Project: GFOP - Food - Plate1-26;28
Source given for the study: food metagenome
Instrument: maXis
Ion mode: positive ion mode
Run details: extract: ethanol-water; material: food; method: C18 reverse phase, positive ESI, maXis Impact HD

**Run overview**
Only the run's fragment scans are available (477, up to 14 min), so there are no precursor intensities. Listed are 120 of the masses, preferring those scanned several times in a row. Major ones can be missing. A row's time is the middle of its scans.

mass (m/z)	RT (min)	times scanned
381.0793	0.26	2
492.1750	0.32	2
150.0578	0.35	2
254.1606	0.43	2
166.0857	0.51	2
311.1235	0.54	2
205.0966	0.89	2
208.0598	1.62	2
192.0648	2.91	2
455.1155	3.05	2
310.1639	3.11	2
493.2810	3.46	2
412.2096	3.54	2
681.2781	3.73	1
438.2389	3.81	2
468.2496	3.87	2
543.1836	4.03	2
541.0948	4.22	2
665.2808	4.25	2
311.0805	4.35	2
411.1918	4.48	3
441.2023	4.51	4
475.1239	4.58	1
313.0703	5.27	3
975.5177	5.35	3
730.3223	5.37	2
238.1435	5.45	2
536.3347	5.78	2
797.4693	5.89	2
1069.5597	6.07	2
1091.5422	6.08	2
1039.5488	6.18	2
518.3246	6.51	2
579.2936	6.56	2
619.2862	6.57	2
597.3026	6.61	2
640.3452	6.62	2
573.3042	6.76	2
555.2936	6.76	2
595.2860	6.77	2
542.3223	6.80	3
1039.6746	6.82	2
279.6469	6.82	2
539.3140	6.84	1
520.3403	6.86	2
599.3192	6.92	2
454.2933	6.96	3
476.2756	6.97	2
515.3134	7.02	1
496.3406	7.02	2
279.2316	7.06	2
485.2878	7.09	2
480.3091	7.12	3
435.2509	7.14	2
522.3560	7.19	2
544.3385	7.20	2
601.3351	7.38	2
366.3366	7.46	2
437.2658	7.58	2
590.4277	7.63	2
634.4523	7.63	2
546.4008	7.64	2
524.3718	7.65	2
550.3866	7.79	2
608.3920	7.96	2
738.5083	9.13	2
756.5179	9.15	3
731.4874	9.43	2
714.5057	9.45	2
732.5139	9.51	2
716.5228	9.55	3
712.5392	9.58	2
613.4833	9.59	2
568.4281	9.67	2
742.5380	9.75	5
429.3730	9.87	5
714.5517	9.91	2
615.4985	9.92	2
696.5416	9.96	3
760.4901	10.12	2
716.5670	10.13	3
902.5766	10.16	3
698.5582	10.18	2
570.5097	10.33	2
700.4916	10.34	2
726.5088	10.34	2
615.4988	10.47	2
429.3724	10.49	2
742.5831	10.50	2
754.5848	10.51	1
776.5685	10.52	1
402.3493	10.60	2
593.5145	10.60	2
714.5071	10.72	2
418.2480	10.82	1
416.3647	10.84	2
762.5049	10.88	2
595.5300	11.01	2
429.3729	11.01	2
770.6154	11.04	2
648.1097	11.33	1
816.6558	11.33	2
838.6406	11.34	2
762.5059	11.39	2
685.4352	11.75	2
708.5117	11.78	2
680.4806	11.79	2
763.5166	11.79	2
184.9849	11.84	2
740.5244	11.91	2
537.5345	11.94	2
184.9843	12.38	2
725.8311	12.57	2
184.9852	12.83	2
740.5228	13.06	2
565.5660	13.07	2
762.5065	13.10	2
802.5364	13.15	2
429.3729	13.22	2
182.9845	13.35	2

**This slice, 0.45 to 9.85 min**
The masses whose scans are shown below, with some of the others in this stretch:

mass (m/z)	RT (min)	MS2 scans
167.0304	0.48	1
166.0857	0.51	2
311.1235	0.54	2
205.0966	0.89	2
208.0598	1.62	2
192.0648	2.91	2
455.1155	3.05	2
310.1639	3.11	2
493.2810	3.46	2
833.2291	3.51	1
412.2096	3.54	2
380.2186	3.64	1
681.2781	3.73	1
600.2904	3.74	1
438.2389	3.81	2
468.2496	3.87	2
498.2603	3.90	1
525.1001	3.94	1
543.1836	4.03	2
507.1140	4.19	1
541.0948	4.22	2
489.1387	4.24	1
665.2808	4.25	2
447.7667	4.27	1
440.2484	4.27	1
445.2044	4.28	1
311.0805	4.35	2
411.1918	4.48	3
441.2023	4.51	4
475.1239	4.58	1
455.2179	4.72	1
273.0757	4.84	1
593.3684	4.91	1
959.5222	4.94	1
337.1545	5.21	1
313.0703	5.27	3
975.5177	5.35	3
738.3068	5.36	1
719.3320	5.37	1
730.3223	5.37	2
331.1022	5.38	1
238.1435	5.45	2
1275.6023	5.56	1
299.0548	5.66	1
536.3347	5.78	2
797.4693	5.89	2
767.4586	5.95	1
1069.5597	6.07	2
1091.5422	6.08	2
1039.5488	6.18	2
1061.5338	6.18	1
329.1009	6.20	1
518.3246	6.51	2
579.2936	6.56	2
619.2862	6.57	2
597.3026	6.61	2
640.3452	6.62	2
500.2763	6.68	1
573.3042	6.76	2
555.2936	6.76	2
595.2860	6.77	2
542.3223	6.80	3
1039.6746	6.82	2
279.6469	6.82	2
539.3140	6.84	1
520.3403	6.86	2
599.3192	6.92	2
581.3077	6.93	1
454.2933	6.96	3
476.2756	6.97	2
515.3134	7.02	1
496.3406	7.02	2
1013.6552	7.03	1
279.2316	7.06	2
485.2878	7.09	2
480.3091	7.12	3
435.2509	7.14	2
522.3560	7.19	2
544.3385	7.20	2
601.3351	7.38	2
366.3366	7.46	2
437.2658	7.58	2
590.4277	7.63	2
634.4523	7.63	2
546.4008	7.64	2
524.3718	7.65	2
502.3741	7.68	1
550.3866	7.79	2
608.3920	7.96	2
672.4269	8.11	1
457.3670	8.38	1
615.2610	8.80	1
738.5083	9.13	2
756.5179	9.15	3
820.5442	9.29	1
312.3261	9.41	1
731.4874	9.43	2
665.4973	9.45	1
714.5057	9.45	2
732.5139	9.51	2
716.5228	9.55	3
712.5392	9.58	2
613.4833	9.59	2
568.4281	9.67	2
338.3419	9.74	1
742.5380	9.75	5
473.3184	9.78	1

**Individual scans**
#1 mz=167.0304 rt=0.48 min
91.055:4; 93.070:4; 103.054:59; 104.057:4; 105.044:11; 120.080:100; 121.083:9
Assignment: Not annotated.

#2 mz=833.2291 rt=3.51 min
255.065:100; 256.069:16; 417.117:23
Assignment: Composition C42H41O18+; not identified further.
Peak formulas, by exact mass: 417.117 = C21H21O9+ | 255.065 = C15H11O4+

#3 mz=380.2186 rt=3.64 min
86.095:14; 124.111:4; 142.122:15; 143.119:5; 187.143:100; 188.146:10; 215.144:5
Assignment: Likely formula C19H29N3O5 ([M+H]+, ion C19H30N3O5+). Likely class: Polypeptides.
Ranked candidates for C19H29N3O5 [M+H]+: Thr-Ile-Phe, CCC(C)C(NC(=O)C(N)C(C)O)C(=O)NC(Cc1ccccc1)C(=O)O: 0.44 | Thr-Leu-Phe, CC(C)CC(NC(=O)C(N)C(C)O)C(=O)NC(Cc1ccccc1)C(=O)O: 0.07 | not listed: 0.49
Peak formulas, by exact mass: 215.144 = C15H19O+ | 187.143 = C9H19N2O2+ | 142.122 = C8H16NO+ | 124.111 = C8H14N+ | 86.095 = C5H12N+

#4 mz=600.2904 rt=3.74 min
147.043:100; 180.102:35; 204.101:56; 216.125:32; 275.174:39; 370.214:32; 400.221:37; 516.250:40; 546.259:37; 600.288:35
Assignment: Likely formula C31H41N3O9 ([M+H]+, ion C31H42N3O9+).
Ranked candidates for C31H41N3O9 [M+H]+: O=C(C=Cc1ccc(O)cc1)NCCCN(CCCCNCC(=O)C(O)C(O)C(O)CO)C(=O)C=Cc1ccc(O)cc1 (in silico): 0.13 | not listed: 0.87
Peak formulas, by exact mass: 600.288 = C31H42N3O9+ precursor | 546.259 = C31H36N3O6+ | 516.250 = C30H34N3O5+ | 400.221 = C22H30N3O4+ | 275.174 = C16H23N2O2+ | 216.125 = C13H16N2O+• | 204.101 = C12H14NO2+ | 180.102 = C10H14NO2+ | 147.043 = C9H7O2+

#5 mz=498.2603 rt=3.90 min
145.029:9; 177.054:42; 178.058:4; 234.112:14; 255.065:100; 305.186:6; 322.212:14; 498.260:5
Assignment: Likely formula C27H35N3O6 ([M+H]+, ion C27H36N3O6+).
Ranked candidates for C27H35N3O6 [M+H]+: Di-feruloyl-spermidine, COc1cc(C=CC(=O)NCCCCNCCCNC(=O)C=Cc2ccc(O)c(OC)c2)ccc1O: 0.18 | COc1cc(C=CC(=O)NCCCN(CCCCN)C(=O)C=Cc2ccc(O)c(OC)c2)ccc1O: 0.12 | COc1cc(C=CC(=O)NCCCCN(CCCN)C(=O)C=Cc2ccc(O)c(OC)c2)ccc1O: 0.05 | not listed: 0.65
Peak formulas, by exact mass: 498.260 = C27H36N3O6+ precursor | 322.212 = C17H28N3O3+ | 305.186 = C17H25N2O3+ | 255.065 = C15H11O4+ | 234.112 = C13H16NO3+ | 177.054 = C10H9O3+ | 145.029 = C9H5O2+

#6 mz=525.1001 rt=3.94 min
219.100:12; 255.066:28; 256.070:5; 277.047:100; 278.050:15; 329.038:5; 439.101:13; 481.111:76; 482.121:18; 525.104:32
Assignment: Likely Malonyldaidzin, O=C(O)CC(=O)OCC1OC(Oc2ccc3c(=O)c(-c4ccc(O)cc4)coc3c2)C(O)C(O)C1O or a close isomer (C24H22O12, [M+Na]+).
Ranked candidates for C24H22O12 [M+Na]+: Malonyldaidzin, O=C(O)CC(=O)OCC1OC(Oc2ccc3c(=O)c(-c4ccc(O)cc4)coc3c2)C(O)C(O)C1O: 0.43 | O=C(O)CC(=O)OCC1OC(Oc2cc(O)c3c(=O)c(-c4ccccc4)coc3c2)C(O)C(O)C1O: 0.07 | not listed: 0.50
Peak formulas, by exact mass: 525.104 = C24H22NaO12+ precursor | 481.111 = C23H22NaO10+ | 277.047 = C15H10NaO4+ | 255.066 = C15H11O4+ | 219.100 = C13H15O3+

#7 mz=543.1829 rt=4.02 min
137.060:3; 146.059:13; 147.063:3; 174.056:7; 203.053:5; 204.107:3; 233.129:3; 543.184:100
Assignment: Tentative composition C26H32NaO11+. A better scan would help confirm this.

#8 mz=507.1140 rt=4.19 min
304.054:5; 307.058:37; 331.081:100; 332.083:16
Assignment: Tentative composition C23H23O13+.
Peak formulas, by exact mass: 331.081 = C17H15O7+ | 307.058 = C18H11O5+

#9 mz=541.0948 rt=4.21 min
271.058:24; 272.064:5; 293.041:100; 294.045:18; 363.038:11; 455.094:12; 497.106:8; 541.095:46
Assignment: Likely Malonylgenistin, O=C(O)CC(=O)OCC1OC(Oc2cc(O)c3c(=O)c(-c4ccc(O)cc4)coc3c2)C(O)C(O)C1O or a close isomer (C24H22O13, [M+Na]+).
Ranked candidates for C24H22O13 [M+Na]+: Malonylgenistin, O=C(O)CC(=O)OCC1OC(Oc2cc(O)c3c(=O)c(-c4ccc(O)cc4)coc3c2)C(O)C(O)C1O: 0.23 | O=C(O)CC(=O)OCC1OC(Oc2cc(O)c3c(=O)cc(-c4ccc(O)cc4)oc3c2)C(O)C(O)C1O: 0.16 | not listed: 0.61
Peak formulas, by exact mass: 541.095 = C24H22NaO13+ precursor | 497.106 = C23H22NaO11+ | 455.094 = C21H20NaO10+

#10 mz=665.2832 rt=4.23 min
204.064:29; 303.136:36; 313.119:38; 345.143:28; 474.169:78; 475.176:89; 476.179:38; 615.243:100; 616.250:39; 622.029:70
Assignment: Likely formula C34H40N4O10 ([M+H]+, ion C34H41N4O10+).
Peak formulas, by exact mass: 616.250 = C33H36N4O8+• | 615.243 = C33H35N4O8+ | 475.176 = C28H27O7+ | 474.169 = C31H24NO4+ | 345.143 = C18H21N2O5+ | 313.119 = C17H17N2O4+ | 204.064 = C11H10NO3+

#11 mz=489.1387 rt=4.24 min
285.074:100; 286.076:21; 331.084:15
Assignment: Likely formula C24H24O11 ([M+H]+, ion C24H25O11+).
Ranked candidates for C24H24O11 [M+H]+: Acetylglycitin, COc1cc2c(=O)c(-c3ccc(O)cc3)coc2cc1OC1OC(COC(C)=O)C(O)C(O)C1O: 0.09 | COc1ccc(-c2cc(=O)c3c(O)cc(OC4OC(COC(C)=O)C(O)C(O)C4O)cc3o2)cc1: 0.05 | not listed: 0.86
Peak formulas, by exact mass: 285.074 = C16H13O5+

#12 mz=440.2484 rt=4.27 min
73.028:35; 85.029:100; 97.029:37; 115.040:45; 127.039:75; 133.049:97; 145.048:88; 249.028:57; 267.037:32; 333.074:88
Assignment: Composition C19H38NO10+; not identified further.

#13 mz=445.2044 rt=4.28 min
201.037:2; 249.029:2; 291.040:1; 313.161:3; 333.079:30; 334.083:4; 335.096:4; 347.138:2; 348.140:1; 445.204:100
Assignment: Tentatively 1-Octen-3-yl primeveroside, C=CC(CCCCC)OC1OC(COC2OCC(O)C(O)C2O)C(O)C(O)C1O or a related isomer (C19H34O10, [M+Na]+). Likely class: Fatty Acyls.
Ranked candidates for C19H34O10 [M+Na]+: 1-Octen-3-yl primeveroside, C=CC(CCCCC)OC1OC(COC2OCC(O)C(O)C2O)C(O)C(O)C1O: 0.33 | not listed: 0.67
Peak formulas, by exact mass: 445.204 = C19H34NaO10+ precursor | 333.079 = C11H18NaO10+ | 313.161 = C14H26NaO6+ | 201.037 = C6H10NaO6+

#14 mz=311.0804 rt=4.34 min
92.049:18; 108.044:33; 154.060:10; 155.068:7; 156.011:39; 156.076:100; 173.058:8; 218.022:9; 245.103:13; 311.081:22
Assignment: [M+H]+ of C12H14N4O4S, probably Sulfadimethoxine, COc1cc(NS(=O)(=O)c2ccc(N)cc2)nc(OC)n1. Likely class: Benzene and substituted derivatives.
Ranked candidates for C12H14N4O4S [M+H]+: Sulfadimethoxine, COc1cc(NS(=O)(=O)c2ccc(N)cc2)nc(OC)n1: 0.79 | sulphamoprine, COc1cc(OC)nc(NS(=O)(=O)c2ccc(N)cc2)n1: 0.09 | Sulfadoxine, COc1ncnc(NS(=O)(=O)c2ccc(N)cc2)c1OC: 0.05 | not listed: 0.07
Peak formulas, by exact mass: 311.081 = C12H15N4O4S+ precursor | 245.103 = C12H13N4O2+ | 218.022 = C6H8N3O4S+ from *S(=O)(=O)Nc1cc(OC)nc(OC)n1 | 156.076 = C6H10N3O2+ from *Nc1cc(OC)nc(OC)n1 | 156.011 = C6H6NO2S+ from *S(=O)(=O)c1ccc(N)cc1 | 154.060 = C6H8N3O2+ from *Nc1cc(OC)nc(OC)n1 | 108.044 = C6H6NO+ | 92.049 = C6H6N+ from *c1ccc(N)cc1

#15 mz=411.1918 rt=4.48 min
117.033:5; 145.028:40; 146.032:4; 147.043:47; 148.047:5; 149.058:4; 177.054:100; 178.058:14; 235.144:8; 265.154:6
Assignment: [M+H]+ of C23H26N2O5, probably COc1cc(C=CC(=O)NCCCCNC(=O)C=Cc2ccc(O)cc2)ccc1O.
Ranked candidates for C23H26N2O5 [M+H]+: COc1cc(C=CC(=O)NCCCCNC(=O)C=Cc2ccc(O)cc2)ccc1O: 0.72 | Coumaroyl feruloylputrescine, COc1cc(C=CC(=O)N(CCCCN)C(=O)C=Cc2ccc(O)cc2)ccc1O: 0.04 | not listed: 0.24
Peak formulas, by exact mass: 265.154 = C14H21N2O3+ | 235.144 = C13H19N2O2+ from *NCCCCNC(=O)C=Cc1ccc(O)cc1 | 177.054 = C10H9O3+ feruloyl acylium | 149.058 = C9H9O2+ | 147.043 = C9H7O2+ coumaroyl acylium | 145.028 = C9H5O2+ | 117.033 = C8H5O+

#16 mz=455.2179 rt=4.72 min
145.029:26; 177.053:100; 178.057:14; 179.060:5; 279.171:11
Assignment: Likely formula C25H30N2O6 ([M+H]+, ion C25H31N2O6+).
Ranked candidates for C25H30N2O6 [M+H]+: COc1cc(C=CC(=O)NCCCCCNC(=O)C=Cc2ccc(O)c(OC)c2)ccc1O (in silico): 0.21 | not listed: 0.79
Peak formulas, by exact mass: 279.171 = C15H23N2O3+ | 177.053 = C10H9O3+ | 145.029 = C9H5O2+

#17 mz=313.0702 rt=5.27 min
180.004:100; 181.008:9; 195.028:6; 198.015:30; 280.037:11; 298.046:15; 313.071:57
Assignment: Likely formula C17H12O6 ([M+H]+, ion C17H13O6+).
Ranked candidates for C17H12O6 [M+H]+: Betavulgarin, COc1c2c(cc3occ(-c4ccccc4O)c(=O)c13)OCO2: 0.49 | not listed: 0.51
Peak formulas, by exact mass: 313.071 = C17H13O6+ precursor | 298.046 = C16H10O6+• | 198.015 = C8H6O6+• | 195.028 = C9H7O5+

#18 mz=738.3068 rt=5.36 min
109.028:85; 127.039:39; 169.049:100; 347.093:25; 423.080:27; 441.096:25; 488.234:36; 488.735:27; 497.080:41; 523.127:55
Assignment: Small ions: 127.039 C6H7O3+.

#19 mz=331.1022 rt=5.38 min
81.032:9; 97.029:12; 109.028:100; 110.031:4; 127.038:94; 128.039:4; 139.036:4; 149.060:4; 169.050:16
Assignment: Composition C14H19O9+; not identified further.
Ranked candidates for C14H20O10 [M+H-H2O]+: CC(=O)OCC1OC(O)C(OC(C)=O)C(OC(C)=O)C1OC(C)=O: 0.18 | not listed: 0.82
Peak formulas, by exact mass: 169.050 = C8H9O4+ | 149.060 = C9H9O2+ | 127.038 = C6H7O3+ | 109.028 = C6H5O2+ | 97.029 = C5H5O2+

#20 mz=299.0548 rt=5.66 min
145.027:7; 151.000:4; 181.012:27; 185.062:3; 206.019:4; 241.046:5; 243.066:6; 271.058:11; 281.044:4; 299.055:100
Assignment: Likely formula C16H10O6 ([M+H]+, ion C16H11O6+).
Ranked candidates for C16H10O6 [M+H]+: Irisone B, O=c1c(-c2ccccc2O)coc2cc3c(c(O)c12)OCO3: 0.13 | not listed: 0.87
Peak formulas, by exact mass: 299.055 = C16H11O6+ precursor | 281.044 = C16H9O5+ | 271.058 = C15H11O5+ | 243.066 = C14H11O4+ | 206.019 = C10H6O5+• | 181.012 = C8H5O5+ | 145.027 = C9H5O2+

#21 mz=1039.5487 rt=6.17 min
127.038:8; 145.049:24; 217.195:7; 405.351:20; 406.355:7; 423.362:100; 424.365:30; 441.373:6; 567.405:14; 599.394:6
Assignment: Likely 3-Rha(1-2)Ara(1-2)GluA-22-DDMP Soyasaponenol B (NMR), CC1=C(O)C(=O)CC(OC2CC(C)(C)CC3C4=CCC5C6(C)CCC(OC7OC(C(=O)O)C(O)C(O)C7OC7OCC(O)C(O)C7OC7OC(C)C(O)C(O)C7O)C(C)(CO)C6CCC5(C)C4(C)CCC23C)O1 or a close isomer (C53H82O20, [M+H]+). Likely class: Organooxygen compounds.
Peak formulas, by exact mass: 599.394 = C36H55O7+ | 441.373 = C30H49O2+ | 423.362 = C30H47O+ | 405.351 = C30H45+ | 217.195 = C16H25+ | 145.049 = C6H9O4+ | 127.038 = C6H7O3+

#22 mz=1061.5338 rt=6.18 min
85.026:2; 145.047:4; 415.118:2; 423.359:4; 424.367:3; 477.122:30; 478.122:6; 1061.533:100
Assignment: Comes out with scan 21, and together they fit one molecule, C53H82O20, as [M+H]+ there and [M+Na]+ here. Tentatively 3-Rha(1-2)Ara(1-2)GluA-22-DDMP Soyasaponenol B (NMR), CC1=C(O)C(=O)CC(OC2CC(C)(C)CC3C4=CCC5C6(C)CCC(OC7OC(C(=O)O)C(O)C(O)C7OC7OCC(O)C(O)C7OC7OC(C)C(O)C(O)C7O)C(C)(CO)C6CCC5(C)C4(C)CCC23C)O1 or a related isomer (C53H82O20, [M+Na]+). A better scan would help confirm this.
Ranked candidates for C53H82O20 [M+Na]+: 3-Rha(1-2)Ara(1-2)GluA-22-DDMP Soyasaponenol B (NMR), CC1=C(O)C(=O)CC(OC2CC(C)(C)CC3C4=CCC5C6(C)CCC(OC7OC(C(=O)O)C(O)C(O)C7OC7OCC(O)C(O)C7OC7OC(C)C(O)C(O)C7O)C(C)(CO)C6CCC5(C)C4(C)CCC23C)O1: 0.34 | not listed: 0.66
Peak formulas, by exact mass: 1061.533 = C53H82NaO20+ precursor | 145.047 = C4H10NaO4+ | 85.026 = C2H6NaO2+

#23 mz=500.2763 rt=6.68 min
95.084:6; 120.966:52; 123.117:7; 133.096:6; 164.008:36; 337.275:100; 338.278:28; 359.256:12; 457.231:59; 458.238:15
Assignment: [M+Na]+ of LPE 18:2, C23H44NO7P.
Peak formulas, by exact mass: 457.231 = C21H39NaO7P+ | 359.256 = C21H36NaO3+ | 337.275 = C21H37O3+ | 164.008 = C2H8NNaO4P+ | 123.117 = C9H15+

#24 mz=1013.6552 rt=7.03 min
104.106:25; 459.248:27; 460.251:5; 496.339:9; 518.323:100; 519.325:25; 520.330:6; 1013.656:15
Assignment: Composition C48H100N2NaO14P2+; not identified further.
Peak formulas, by exact mass: 1013.656 = C48H100N2NaO14P2+ precursor | 104.106 = C5H14NO+

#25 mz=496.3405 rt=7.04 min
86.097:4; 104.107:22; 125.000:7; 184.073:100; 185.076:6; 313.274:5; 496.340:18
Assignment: Fragments are those of a lysophosphatidylcholine. Mass fits LPC 16:0, C24H50NO7P, as [M+H]+.
Peak formulas, by exact mass: 496.340 = C24H51NO7P+ precursor | 313.274 = C19H37O3+ | 184.073 = C5H15NO4P+ | 125.000 = C2H6O4P+ | 104.107 = C5H14NO+ | 86.097 = C5H12N+

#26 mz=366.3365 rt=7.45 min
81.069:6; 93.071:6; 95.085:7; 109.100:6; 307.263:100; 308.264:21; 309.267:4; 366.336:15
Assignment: Likely formula C23H44NO2 ([M]+, ion C23H44NO2+).
Peak formulas, by exact mass: 366.336 = C23H44NO2+ precursor | 307.263 = C20H35O2+ | 109.100 = C8H13+ | 95.085 = C7H11+ | 93.071 = C7H9+ | 81.069 = C6H9+

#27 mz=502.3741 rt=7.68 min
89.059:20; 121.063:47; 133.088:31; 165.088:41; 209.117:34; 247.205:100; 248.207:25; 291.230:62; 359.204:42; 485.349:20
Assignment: Composition C27H52NO7+; not identified further.
Peak formulas, by exact mass: 485.349 = C27H49O7+ | 359.204 = C18H31O7+ | 247.205 = C17H27O+ | 209.117 = C12H17O3+ | 121.063 = C8H9O+

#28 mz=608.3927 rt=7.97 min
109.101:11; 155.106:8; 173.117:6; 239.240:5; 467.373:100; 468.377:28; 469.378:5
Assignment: Composition C30H59NO9P+; not identified further.
Peak formulas, by exact mass: 467.373 = C28H51O5+ | 173.117 = C9H17O3+ | 155.106 = C9H15O2+ | 109.101 = C8H13+

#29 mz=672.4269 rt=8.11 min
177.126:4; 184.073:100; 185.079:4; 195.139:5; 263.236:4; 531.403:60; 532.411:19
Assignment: Composition C35H63NO9P+; not identified further. Likely class: Glycerophospholipids.
Peak formulas, by exact mass: 532.411 = C29H59NO5P+ | 531.403 = C33H55O5+ | 263.236 = C18H31O+ | 184.073 = C5H15NO4P+ | 177.126 = C12H17O+

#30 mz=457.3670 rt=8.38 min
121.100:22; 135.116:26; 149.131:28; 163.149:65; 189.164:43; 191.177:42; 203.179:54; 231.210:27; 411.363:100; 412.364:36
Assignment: Likely formula C30H48O3 ([M+H]+, ion C30H49O3+).
Peak formulas, by exact mass: 411.363 = C29H47O+ | 231.210 = C17H27+ | 203.179 = C15H23+ | 191.177 = C14H23+ | 189.164 = C14H21+ | 163.149 = C12H19+ | 149.131 = C11H17+ | 135.116 = C10H15+ | 121.100 = C9H13+

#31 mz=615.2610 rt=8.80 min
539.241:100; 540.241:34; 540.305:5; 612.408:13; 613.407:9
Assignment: Tentative composition C34H40NaO9+.
Ranked candidates for C34H40O9 [M+Na]+: COc1cc(CC2CC#CC3CCCC34CCC(C4)Oc3cc(cc(O)c3O)C3CC(OC(=O)CO)CC2O3)ccc1O (in silico): 0.17 | not listed: 0.83

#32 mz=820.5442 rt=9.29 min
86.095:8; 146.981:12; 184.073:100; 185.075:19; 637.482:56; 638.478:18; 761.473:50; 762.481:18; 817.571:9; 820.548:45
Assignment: Tentative composition C44H80NNaO9P+. A better scan would help confirm this.
Peak formulas, by exact mass: 820.548 = C44H80NNaO9P+ precursor | 762.481 = C41H72NaO9P+• | 761.473 = C41H71NaO9P+ | 146.981 = C2H5NaO4P+ | 86.095 = C5H12N+

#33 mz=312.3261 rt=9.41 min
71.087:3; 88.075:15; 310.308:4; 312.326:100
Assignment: Likely formula C20H41NO ([M+H]+, ion C20H42NO+).
Peak formulas, by exact mass: 312.326 = C20H42NO+ precursor | 88.075 = C4H10NO+

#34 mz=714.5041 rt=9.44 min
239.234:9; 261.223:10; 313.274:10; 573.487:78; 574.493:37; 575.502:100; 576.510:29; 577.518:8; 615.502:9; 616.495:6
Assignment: phosphatidylethanolamine; PE 34:3; C39H72NO8P; [M+H]+.
Peak formulas, by exact mass: 616.495 = C38H66NO5+ | 577.518 = C37H69O4+ | 575.502 = C37H67O4+ | 573.487 = C37H65O4+ | 313.274 = C19H37O3+

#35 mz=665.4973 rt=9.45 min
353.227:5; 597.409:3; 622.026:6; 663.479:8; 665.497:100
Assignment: Tentative composition C37H70NaO8+. A better scan would help confirm this.

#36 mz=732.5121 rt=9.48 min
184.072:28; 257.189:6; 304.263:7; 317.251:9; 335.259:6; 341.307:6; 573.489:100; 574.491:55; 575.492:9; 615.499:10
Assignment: Tentative composition C39H75NO9P+.
Peak formulas, by exact mass: 574.491 = C33H69NO4P+ | 573.489 = C37H65O4+ | 304.263 = C20H34NO+ | 257.189 = C18H25O+ | 184.072 = C5H15NO4P+

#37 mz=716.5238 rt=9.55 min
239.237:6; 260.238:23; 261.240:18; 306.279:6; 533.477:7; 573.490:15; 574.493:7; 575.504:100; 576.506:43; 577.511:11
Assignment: Level 3: PE 34:2 | C39H74NO8P | [M+H]+. Only the total of carbons and double bonds is known.
Peak formulas, by exact mass: 575.504 = C37H67O4+ | 306.279 = C20H36NO+ | 261.240 = C15H33O3+ | 260.238 = C18H30N+ | 239.237 = C16H31O+

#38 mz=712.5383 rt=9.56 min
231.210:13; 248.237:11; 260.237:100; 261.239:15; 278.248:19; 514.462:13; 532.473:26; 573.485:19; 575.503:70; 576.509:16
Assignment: Tentatively the lipid HexCer 34:3;O3 (C40H73NO9, [M+H]+).
Peak formulas, by exact mass: 575.503 = C37H67O4+ | 573.485 = C37H65O4+ | 532.473 = C34H62NO3+ | 514.462 = C34H60NO2+ | 278.248 = C18H32NO+ | 260.237 = C18H30N+ | 248.237 = C17H30N+ | 231.210 = C17H27+

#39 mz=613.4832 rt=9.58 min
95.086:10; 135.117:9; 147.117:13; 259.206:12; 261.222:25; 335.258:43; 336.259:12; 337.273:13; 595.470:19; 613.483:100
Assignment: Likely formula C39H64O5 ([M+H]+, ion C39H65O5+). Likely class: Glycerolipids.
Peak formulas, by exact mass: 613.483 = C39H65O5+ precursor | 595.470 = C39H63O4+ | 337.273 = C21H37O3+ | 335.258 = C21H35O3+ | 261.222 = C18H29O+ | 259.206 = C18H27O+ | 147.117 = C11H15+ | 135.117 = C10H15+ | 95.086 = C7H11+

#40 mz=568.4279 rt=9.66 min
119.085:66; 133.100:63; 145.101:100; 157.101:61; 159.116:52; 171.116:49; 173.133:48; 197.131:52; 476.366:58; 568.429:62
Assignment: Small ions: 173.133 C13H17+, 157.101 C12H13+, 145.101 C11H13+, 133.100 C10H13+, 119.085 C9H11+. Formula candidates: C36H59NO2P+, score 0.10.

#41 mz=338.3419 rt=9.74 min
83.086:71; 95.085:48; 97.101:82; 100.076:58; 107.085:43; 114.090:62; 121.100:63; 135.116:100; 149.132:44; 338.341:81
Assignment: Likely formula C22H43NO ([M+H]+, ion C22H44NO+). Likely class: Fatty Acyls.
Peak formulas, by exact mass: 338.341 = C22H44NO+ precursor | 149.132 = C11H17+ | 135.116 = C10H15+ | 121.100 = C9H13+ | 114.090 = C6H12NO+ | 107.085 = C8H11+ | 100.076 = C5H10NO+ | 97.101 = C7H13+ | 95.085 = C7H11+ | 83.086 = C6H11+

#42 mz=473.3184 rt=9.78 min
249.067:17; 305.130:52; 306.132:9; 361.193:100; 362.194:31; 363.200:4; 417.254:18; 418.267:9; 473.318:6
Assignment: Likely formula C29H45O3P ([M+H]+, ion C29H46O3P+).
Ranked candidates for C29H45O3P [M+H]+: CC(C)(C)c1ccc(OP(C)(=O)Oc2ccc(C(C)(C)C)cc2C(C)(C)C)c(C(C)(C)C)c1: 0.25 | bis(2,4-ditert-butylphenyl) methyl phosphite, COP(Oc1ccc(C(C)(C)C)cc1C(C)(C)C)Oc1ccc(C(C)(C)C)cc1C(C)(C)C: 0.14 | Cc1cc(C(C)(C)C)c(OP(O)Oc2ccc(C(C)(C)C)cc2C(C)(C)C)c(C(C)(C)C)c1: 0.11 | not listed: 0.50
Peak formulas, by exact mass: 473.318 = C29H46O3P+ precursor | 417.254 = C25H38O3P+ | 361.193 = C21H30O3P+ | 305.130 = C17H22O3P+

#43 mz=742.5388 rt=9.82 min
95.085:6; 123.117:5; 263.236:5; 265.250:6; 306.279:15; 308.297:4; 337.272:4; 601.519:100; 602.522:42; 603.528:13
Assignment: Level 3: PE 36:3 | C41H76NO8P | [M+H]+.
Peak formulas, by exact mass: 601.519 = C39H69O4+ | 337.272 = C21H37O3+ | 306.279 = C20H36NO+ | 265.250 = C18H33O+ | 263.236 = C18H31O+ | 123.117 = C9H15+ | 95.085 = C7H11+

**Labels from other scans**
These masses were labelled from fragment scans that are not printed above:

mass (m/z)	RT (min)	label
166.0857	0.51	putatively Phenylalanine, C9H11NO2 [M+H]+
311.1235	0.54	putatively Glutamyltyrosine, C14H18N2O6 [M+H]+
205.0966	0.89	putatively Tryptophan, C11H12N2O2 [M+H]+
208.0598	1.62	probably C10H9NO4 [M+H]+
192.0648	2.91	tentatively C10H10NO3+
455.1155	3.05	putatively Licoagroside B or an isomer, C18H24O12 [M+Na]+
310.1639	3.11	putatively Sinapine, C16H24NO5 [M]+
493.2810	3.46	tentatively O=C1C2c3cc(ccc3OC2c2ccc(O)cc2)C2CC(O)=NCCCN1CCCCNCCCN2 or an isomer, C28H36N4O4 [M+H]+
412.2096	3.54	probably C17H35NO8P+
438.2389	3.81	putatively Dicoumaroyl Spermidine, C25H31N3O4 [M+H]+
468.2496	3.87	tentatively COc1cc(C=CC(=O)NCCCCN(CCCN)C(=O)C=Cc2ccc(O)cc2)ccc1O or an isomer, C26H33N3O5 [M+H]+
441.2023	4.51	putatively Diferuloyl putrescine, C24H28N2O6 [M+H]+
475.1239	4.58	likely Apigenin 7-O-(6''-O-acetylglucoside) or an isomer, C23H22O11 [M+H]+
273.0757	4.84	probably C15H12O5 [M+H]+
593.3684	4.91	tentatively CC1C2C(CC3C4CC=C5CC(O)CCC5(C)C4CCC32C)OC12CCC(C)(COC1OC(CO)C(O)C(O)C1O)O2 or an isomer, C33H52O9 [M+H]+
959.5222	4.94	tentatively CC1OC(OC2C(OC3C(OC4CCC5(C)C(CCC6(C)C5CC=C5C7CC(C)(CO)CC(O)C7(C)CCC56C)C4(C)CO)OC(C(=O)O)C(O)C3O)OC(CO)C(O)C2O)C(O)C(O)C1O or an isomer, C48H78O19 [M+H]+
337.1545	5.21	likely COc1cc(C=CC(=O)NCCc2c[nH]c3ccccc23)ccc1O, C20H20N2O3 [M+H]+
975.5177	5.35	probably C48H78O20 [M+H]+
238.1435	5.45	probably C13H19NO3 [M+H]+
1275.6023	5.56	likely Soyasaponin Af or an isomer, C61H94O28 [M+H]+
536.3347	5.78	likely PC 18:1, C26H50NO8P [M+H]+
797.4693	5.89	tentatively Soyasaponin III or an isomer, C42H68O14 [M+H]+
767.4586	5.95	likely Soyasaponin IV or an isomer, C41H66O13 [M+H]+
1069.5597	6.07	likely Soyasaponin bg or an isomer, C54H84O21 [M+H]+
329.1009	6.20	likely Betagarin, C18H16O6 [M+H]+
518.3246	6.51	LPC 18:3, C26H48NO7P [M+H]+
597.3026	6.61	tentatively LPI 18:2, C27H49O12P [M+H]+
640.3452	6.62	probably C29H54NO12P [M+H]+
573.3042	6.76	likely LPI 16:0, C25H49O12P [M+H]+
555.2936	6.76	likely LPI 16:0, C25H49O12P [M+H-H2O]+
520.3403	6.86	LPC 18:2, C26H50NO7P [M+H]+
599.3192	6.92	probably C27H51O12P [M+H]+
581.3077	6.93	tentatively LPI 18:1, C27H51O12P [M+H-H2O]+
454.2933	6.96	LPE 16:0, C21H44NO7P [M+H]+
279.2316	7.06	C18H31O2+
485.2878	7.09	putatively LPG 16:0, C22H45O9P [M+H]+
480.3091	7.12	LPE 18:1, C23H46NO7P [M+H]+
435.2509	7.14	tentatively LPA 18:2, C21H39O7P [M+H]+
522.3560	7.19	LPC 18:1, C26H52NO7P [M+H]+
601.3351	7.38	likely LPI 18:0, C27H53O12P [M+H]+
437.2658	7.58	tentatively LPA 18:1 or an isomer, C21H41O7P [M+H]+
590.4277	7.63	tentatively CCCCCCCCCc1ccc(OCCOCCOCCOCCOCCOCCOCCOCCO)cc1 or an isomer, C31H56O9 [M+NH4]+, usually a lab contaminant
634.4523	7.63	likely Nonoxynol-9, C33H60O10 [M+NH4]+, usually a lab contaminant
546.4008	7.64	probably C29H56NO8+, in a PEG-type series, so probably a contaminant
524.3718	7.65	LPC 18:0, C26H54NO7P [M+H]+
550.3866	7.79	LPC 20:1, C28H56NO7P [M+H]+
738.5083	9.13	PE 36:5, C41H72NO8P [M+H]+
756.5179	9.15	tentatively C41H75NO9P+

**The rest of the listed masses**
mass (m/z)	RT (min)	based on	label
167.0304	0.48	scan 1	not assigned
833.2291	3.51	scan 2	C42H41O18+
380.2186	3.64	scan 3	probably C19H29N3O5 [M+H]+
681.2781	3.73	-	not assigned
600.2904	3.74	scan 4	probably C31H41N3O9 [M+H]+
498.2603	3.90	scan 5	probably C27H35N3O6 [M+H]+
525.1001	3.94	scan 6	likely Malonyldaidzin or an isomer, C24H22O12 [M+Na]+
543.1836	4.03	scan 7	tentatively C26H32NaO11+
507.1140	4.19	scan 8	tentatively C23H23O13+
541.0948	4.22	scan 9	likely Malonylgenistin or an isomer, C24H22O13 [M+Na]+
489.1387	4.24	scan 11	probably C24H24O11 [M+H]+
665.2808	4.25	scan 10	probably C34H40N4O10 [M+H]+
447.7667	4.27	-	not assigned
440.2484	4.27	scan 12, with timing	probably [M+NH4]+ of the molecule that gives 445.2044 (tentatively 1-Octen-3-yl primeveroside or an isomer)
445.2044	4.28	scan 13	tentatively 1-Octen-3-yl primeveroside or an isomer, C19H34O10 [M+Na]+
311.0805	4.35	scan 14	likely Sulfadimethoxine, C12H14N4O4S [M+H]+, often an added standard
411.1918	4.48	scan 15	likely COc1cc(C=CC(=O)NCCCCNC(=O)C=Cc2ccc(O)cc2)ccc1O, C23H26N2O5 [M+H]+
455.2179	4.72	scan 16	probably C25H30N2O6 [M+H]+
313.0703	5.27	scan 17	probably C17H12O6 [M+H]+
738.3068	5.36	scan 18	not assigned
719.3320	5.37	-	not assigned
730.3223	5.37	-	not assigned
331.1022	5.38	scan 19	C14H19O9+
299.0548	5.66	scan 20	probably C16H10O6 [M+H]+
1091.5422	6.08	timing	probably [M+Na]+ of the molecule that gives 1069.5597 (likely Soyasaponin bg or an isomer)
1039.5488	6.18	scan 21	likely 3-Rha(1-2)Ara(1-2)GluA-22-DDMP Soyasaponenol B (NMR) or an isomer, C53H82O20 [M+H]+
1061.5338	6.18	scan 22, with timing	probably [M+Na]+ of the molecule that gives 1039.5488 (C53H82O20)
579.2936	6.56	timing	probably [M+H-H2O]+ of the molecule that gives 597.3026 (tentatively LPI 18:2)
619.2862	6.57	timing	probably [M+Na]+ of the molecule that gives 597.3026 (tentatively LPI 18:2)
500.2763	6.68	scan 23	LPE 18:2, C23H44NO7P [M+Na]+
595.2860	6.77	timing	probably [M+Na]+ of the molecule that gives 573.3042 (likely LPI 16:0)
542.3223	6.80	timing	probably [M+Na]+ of the molecule that gives 520.3403 (LPC 18:2)
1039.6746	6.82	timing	probably [2M+H]+ of the molecule that gives 520.3403 (LPC 18:2)
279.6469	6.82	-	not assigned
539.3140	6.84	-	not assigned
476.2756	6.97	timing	probably [M+Na]+ of the molecule that gives 454.2933 (LPE 16:0)
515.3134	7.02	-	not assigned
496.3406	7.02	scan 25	LPC 16:0, C24H50NO7P [M+H]+
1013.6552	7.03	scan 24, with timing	probably [2M+Na]+ of the molecule that gives 496.3406 (LPC 16:0)
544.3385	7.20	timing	probably [M+Na]+ of the molecule that gives 522.3560 (LPC 18:1)
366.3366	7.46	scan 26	probably C23H44NO2 [M]+
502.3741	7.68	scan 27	C27H52NO7+, in a PEG-type series, so probably a contaminant
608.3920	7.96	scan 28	C30H59NO9P+
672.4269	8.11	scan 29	C35H63NO9P+
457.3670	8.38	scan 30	probably C30H48O3 [M+H]+
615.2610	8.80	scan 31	tentatively C34H40NaO9+
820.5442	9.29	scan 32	tentatively C44H80NNaO9P+
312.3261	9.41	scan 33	probably C20H41NO [M+H]+
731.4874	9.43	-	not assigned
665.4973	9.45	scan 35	tentatively C37H70NaO8+
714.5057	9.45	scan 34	PE 34:3, C39H72NO8P [M+H]+
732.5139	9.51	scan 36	tentatively C39H75NO9P+
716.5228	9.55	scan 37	PE 34:2, C39H74NO8P [M+H]+
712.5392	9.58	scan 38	tentatively HexCer 34:3;O3, C40H73NO9 [M+H]+
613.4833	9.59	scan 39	probably C39H64O5 [M+H]+
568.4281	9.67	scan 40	not assigned
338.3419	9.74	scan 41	probably C22H43NO [M+H]+
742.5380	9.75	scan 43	PE 36:3, C41H76NO8P [M+H]+
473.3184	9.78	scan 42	probably C29H45O3P [M+H]+

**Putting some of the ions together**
- At 4.28 min, 2 masses probably come from one molecule, tentatively 1-Octen-3-yl primeveroside or an isomer (C19H34O10): 445.2044 [M+Na]+ and 440.2484 [M+NH4]+.
- At 6.07 min, 2 masses probably come from one molecule, likely Soyasaponin bg or an isomer (C54H84O21): 1069.5597 [M+H]+ and 1091.5422 [M+Na]+.
- At 6.18 min, 2 masses probably come from one molecule, likely 3-Rha(1-2)Ara(1-2)GluA-22-DDMP Soyasaponenol B (NMR) or an isomer (C53H82O20): 1039.5488 [M+H]+ and 1061.5338 [M+Na]+.
- At 6.61 min, 3 masses probably come from one molecule, tentatively LPI 18:2 (C27H49O12P): 597.3026 [M+H]+, 619.2862 [M+Na]+ and 579.2936 [M+H-H2O]+.
- At 6.76 min, 2 masses probably come from one molecule, likely LPI 16:0 (C25H49O12P): 573.3042 [M+H]+ and 595.2860 [M+Na]+.
- At 6.86 min, 3 masses probably come from one molecule, LPC 18:2 (C26H50NO7P): 520.3403 [M+H]+, 542.3223 [M+Na]+ and 1039.6746 [2M+H]+.
- At 6.96 min, 2 masses probably come from one molecule, LPE 16:0 (C21H44NO7P): 454.2933 [M+H]+ and 476.2756 [M+Na]+.
- At 7.02 min, 2 masses probably come from one molecule, LPC 16:0 (C24H50NO7P): 496.3406 [M+H]+ and 1013.6552 [2M+Na]+.
- At 7.19 min, 2 masses probably come from one molecule, LPC 18:1 (C26H52NO7P): 522.3560 [M+H]+ and 544.3385 [M+Na]+.